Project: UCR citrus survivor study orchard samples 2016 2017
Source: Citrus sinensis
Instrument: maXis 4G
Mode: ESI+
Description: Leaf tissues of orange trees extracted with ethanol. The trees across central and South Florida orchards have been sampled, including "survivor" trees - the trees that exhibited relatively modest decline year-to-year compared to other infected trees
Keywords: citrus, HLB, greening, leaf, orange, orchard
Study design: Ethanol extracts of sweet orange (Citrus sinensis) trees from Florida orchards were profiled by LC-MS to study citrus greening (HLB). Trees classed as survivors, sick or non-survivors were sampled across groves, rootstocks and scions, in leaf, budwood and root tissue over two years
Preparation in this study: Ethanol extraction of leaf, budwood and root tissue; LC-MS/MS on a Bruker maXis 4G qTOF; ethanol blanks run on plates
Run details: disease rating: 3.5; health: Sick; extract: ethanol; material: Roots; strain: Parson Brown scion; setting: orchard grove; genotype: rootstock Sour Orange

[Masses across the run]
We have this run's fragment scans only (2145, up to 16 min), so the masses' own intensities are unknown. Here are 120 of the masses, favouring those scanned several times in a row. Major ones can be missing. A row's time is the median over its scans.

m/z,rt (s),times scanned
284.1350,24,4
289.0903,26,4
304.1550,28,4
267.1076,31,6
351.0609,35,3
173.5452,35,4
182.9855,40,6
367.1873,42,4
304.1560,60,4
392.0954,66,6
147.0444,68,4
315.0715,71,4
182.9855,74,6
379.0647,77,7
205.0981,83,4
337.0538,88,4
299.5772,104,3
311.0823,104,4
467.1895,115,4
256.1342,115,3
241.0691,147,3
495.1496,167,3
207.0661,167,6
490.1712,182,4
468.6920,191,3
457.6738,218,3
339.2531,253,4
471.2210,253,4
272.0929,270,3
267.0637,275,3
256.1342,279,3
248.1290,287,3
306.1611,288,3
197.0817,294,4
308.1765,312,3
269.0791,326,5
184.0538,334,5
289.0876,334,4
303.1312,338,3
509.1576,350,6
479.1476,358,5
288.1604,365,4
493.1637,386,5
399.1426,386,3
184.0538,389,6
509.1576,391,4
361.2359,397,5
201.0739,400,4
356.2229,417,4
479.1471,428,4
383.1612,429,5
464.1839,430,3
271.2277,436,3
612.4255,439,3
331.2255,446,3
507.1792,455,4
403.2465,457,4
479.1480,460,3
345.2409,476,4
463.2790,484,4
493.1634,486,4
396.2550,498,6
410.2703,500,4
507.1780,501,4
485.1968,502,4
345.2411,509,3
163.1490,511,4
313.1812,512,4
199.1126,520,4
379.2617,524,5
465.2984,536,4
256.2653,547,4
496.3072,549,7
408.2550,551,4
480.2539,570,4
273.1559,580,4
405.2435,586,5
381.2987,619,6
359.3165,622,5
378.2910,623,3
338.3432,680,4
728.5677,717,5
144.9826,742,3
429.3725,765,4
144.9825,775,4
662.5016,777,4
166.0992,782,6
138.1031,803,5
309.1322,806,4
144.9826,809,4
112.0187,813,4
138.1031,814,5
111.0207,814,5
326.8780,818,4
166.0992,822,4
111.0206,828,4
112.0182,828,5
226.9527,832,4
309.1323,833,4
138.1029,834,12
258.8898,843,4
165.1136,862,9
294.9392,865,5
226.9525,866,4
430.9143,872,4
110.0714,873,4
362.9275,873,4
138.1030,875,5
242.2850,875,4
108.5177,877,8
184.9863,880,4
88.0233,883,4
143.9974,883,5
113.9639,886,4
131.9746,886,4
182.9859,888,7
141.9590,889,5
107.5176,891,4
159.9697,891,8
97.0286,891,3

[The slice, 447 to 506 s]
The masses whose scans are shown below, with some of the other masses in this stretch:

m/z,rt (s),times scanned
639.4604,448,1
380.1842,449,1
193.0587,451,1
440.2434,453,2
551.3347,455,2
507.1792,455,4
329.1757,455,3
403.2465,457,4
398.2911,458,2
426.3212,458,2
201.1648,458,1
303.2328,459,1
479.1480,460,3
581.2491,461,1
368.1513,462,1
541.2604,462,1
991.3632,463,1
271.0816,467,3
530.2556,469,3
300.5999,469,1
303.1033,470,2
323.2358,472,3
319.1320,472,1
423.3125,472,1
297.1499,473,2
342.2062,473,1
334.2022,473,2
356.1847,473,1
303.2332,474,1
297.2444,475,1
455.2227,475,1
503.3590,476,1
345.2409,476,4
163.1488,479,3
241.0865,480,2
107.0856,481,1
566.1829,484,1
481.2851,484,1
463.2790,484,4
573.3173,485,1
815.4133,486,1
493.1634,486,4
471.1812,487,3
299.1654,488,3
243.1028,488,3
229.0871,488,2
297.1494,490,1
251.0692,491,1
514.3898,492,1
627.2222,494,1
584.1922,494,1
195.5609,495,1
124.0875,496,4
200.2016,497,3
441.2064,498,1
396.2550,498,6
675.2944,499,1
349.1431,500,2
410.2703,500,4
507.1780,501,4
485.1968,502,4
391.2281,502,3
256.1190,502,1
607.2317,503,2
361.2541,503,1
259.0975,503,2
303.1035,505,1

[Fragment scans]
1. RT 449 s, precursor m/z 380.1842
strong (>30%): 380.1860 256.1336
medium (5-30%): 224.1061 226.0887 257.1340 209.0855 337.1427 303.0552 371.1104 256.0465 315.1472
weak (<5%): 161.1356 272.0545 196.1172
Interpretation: Ion C21H27NNaO4+, likely [M+Na]+ of C21H27NO4; structure open. Class: Quinolines and derivatives. A better scan would help confirm this.

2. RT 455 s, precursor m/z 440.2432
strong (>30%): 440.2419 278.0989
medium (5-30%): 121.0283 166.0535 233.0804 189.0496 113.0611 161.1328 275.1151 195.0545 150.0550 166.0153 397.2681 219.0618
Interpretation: Ion formula probably C26H34NO5+. A better scan would help confirm this.

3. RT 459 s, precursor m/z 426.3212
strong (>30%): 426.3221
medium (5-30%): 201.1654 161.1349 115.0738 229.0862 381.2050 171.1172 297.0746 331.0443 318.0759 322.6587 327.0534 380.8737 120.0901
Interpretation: Ion formula probably C24H44NO5+.

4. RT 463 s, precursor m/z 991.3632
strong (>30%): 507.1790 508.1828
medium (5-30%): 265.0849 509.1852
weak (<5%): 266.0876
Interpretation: Ion formula probably C60H56NaO12+. Class: Coumarins and derivatives.

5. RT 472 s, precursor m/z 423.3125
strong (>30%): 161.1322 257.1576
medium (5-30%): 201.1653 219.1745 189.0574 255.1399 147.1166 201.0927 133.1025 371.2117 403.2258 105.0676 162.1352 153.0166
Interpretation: Low-mass fragments fit 133.1025 C10H13+.

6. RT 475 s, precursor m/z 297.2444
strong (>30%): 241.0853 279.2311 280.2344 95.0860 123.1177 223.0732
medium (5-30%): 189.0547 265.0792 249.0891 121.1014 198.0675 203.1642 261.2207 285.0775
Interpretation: Ion formula probably C18H33O3+. A better scan would help confirm this. Some main peaks are unassigned, so the spectrum may be mixed.

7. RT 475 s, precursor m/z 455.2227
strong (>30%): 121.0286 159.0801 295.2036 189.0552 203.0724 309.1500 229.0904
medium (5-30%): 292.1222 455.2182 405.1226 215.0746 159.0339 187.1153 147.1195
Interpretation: No confident match or formula.

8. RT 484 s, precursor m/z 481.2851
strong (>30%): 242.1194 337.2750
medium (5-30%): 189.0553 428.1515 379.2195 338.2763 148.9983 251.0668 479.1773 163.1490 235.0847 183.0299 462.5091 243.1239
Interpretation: Low-mass fragments fit 163.1490 C12H19+.

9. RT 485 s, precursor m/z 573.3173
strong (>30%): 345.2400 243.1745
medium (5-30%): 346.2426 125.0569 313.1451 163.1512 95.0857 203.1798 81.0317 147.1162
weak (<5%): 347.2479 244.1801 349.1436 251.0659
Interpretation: Ion formula probably C34H46NaO6+.

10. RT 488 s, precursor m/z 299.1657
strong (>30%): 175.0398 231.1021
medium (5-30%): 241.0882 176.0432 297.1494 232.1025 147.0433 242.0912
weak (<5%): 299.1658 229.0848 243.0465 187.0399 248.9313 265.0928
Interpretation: Ion C19H23O3+, likely [M+H]+ of C19H22O3; structure open. Class: Coumarins and derivatives.
Ranked candidates for C19H22O3 [M+H]+:
8-(3',3'-dimethylallyl)-7-(3',3'-dimethylallyloxy)coumarin, CC(C)=CCOc1ccc2ccc(=O)oc2c1CC=C(C)C: 0.31
7-(3-methylbut-2-enoxy)-6-(3-methylbut-2-enyl)chromen-2-one, CC(C)=CCOc1cc2oc(=O)ccc2cc1CC=C(C)C: 0.04
something else: 0.65

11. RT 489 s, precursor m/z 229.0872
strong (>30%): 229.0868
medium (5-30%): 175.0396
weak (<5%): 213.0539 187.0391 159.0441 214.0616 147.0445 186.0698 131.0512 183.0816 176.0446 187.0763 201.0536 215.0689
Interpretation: Composition C14H13O3+; not identified further. Class: Coumarins and derivatives.

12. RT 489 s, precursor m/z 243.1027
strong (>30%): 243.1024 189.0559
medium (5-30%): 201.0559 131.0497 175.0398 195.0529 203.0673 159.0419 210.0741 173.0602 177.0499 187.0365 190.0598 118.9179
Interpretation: Composition C15H15O3+; not identified further. Class: Coumarins and derivatives. Possibly formed in the source.

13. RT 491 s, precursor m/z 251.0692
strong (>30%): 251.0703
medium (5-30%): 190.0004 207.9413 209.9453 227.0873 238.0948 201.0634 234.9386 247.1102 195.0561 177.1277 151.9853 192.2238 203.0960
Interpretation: Composition C14H12NaO3+; not identified further. Another ion of the same compound would help confirm this.

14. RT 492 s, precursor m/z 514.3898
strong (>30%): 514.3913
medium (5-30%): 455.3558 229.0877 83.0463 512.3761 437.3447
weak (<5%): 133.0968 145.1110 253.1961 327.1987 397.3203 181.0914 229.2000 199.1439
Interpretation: Ion formula probably C32H52NO4+. A better scan would help confirm this.

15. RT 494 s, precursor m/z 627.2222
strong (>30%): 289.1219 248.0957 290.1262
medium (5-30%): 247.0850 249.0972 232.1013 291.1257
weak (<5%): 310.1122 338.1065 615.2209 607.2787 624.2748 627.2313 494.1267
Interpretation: Ranked ion formulas (unconfirmed): C24H39N2O17+, score 0.09.

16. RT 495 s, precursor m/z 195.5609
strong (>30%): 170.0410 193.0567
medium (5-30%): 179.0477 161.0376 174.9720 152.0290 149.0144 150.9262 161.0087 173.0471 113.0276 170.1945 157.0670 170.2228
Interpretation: No annotation.

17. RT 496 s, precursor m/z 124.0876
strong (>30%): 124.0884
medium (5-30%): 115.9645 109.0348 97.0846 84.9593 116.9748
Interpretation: Ion formula probably C6H10N3+. A better scan would help confirm this.

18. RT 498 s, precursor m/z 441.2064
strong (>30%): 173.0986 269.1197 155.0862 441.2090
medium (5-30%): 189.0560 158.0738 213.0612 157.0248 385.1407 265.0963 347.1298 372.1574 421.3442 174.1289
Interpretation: Low-mass fragments fit 174.1289 C12H16N+, 155.0862 C12H11+.

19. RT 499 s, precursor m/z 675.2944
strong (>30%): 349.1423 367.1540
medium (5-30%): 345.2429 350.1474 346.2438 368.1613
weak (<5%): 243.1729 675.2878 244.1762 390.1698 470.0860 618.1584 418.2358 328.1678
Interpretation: Ion formula probably C40H44NaO8+.

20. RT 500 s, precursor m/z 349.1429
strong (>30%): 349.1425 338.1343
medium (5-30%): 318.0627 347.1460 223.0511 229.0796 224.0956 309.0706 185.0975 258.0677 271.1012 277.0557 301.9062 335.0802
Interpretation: Ion formula probably C20H22NaO4+. Another ion of the same compound would help confirm this. Some main peaks are unassigned, so the spectrum may be mixed.

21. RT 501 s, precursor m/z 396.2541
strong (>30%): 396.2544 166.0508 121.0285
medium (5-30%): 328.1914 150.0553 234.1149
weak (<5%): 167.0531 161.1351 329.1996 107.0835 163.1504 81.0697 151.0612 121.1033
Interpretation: Ion formula probably C25H34NO3+.

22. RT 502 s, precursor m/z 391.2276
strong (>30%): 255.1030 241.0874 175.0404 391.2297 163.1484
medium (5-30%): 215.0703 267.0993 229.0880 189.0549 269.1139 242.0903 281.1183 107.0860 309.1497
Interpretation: Ion formula probably C26H31O3+. A better scan would help confirm this.

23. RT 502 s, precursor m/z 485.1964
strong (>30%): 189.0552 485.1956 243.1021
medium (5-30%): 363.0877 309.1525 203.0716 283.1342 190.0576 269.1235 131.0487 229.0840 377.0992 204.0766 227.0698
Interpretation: Ion C30H29O6+, likely [M+H]+ of C30H28O6; structure open. Class: Coumarins and derivatives.

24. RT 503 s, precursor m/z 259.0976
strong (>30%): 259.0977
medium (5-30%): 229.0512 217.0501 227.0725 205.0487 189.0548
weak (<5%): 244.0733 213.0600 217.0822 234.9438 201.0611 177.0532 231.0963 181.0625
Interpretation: Composition C15H15O4+; not identified further. Possibly formed in the source.

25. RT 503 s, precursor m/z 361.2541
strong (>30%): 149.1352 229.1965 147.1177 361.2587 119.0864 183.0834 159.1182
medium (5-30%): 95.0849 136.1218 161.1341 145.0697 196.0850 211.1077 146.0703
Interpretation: Low-mass fragments fit 159.1182 C12H15+, 147.1177 C11H15+, 119.0864 C9H11+.

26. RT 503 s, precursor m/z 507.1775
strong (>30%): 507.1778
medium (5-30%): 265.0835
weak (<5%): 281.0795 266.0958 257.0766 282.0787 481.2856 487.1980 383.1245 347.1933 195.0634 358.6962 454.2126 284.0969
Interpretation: Elutes with scan 23, and together they fit one molecule, C30H28O6, as [M+H]+ there and [M+Na]+ here. The ion is then C30H28NaO6+.

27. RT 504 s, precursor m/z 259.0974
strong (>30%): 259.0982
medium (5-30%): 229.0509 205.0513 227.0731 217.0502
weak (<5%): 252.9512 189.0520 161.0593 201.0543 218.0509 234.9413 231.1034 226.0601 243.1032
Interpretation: Composition C15H15O4+; not identified further. Possibly formed in the source.

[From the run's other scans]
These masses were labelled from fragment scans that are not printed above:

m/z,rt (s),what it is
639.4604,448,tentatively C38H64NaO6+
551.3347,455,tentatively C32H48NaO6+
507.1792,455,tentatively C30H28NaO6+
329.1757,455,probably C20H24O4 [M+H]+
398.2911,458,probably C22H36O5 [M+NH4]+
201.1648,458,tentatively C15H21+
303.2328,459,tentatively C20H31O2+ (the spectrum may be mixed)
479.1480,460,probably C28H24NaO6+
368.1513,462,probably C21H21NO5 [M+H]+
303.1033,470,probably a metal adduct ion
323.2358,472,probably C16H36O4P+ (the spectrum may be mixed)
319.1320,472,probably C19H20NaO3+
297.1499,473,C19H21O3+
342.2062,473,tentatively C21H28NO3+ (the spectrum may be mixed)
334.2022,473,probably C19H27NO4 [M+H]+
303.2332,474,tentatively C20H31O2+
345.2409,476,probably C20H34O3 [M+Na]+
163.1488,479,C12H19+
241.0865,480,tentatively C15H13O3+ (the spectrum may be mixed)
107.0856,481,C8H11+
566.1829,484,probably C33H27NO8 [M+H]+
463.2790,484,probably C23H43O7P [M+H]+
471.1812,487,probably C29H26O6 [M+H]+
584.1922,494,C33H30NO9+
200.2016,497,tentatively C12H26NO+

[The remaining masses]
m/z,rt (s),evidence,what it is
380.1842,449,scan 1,probably C21H27NO4 [M+Na]+
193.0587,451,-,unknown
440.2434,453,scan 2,tentatively C26H34NO5+
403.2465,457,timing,probably [M+Na]+ of the molecule that gives 398.2911 (C22H36O5)
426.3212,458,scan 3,tentatively C24H44NO5+
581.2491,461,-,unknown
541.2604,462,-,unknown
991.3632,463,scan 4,tentatively C60H56NaO12+
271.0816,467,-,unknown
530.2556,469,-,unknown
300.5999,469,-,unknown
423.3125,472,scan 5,unknown
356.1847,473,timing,probably [M+Na]+ of the molecule that gives 334.2022 (C19H27NO4)
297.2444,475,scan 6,tentatively C18H33O3+ (the spectrum may be mixed)
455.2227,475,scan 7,unknown
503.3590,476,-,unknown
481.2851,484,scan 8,unknown
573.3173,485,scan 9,tentatively C34H46NaO6+
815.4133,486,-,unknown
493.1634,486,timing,probably [M+Na]+ of the molecule that gives 471.1812 (C29H26O6)
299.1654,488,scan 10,probably C19H22O3 [M+H]+
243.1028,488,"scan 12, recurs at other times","C15H15O3+ (perhaps background, or a peak's tail)"
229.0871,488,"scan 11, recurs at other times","C14H13O3+ (perhaps background, or a peak's tail)"
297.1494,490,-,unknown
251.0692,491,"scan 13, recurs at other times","probably C14H12NaO3+ (perhaps background, or a peak's tail)"
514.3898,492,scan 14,tentatively C32H52NO4+
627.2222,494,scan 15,unknown
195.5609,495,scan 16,unknown
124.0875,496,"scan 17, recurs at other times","tentatively C6H10N3+ (perhaps background, or a peak's tail)"
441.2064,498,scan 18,unknown
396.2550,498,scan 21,tentatively C25H34NO3+
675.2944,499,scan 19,tentatively C40H44NaO8+
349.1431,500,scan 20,tentatively C20H22NaO4+ (the spectrum may be mixed)
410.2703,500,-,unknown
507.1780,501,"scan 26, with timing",probably [M+Na]+ of the molecule that gives 485.1968 (C30H28O6)
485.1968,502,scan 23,probably C30H28O6 [M+H]+
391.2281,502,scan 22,tentatively C26H31O3+
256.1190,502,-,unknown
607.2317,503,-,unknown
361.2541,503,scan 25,unknown
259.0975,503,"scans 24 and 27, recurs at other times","C15H15O4+ (perhaps background, or a peak's tail)"
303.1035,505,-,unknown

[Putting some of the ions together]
- At 458 s, 2 masses probably come from one molecule, C22H36O5: 398.2911 [M+NH4]+ and 403.2465 [M+Na]+.
- At 473 s, 2 masses probably come from one molecule, C19H27NO4: 334.2022 [M+H]+ and 356.1847 [M+Na]+.
- At 487 s, 2 masses probably come from one molecule, C29H26O6: 471.1812 [M+H]+ and 493.1634 [M+Na]+.
- At 502 s, 2 masses probably come from one molecule, C30H28O6: 485.1968 [M+H]+ and 507.1780 [M+Na]+.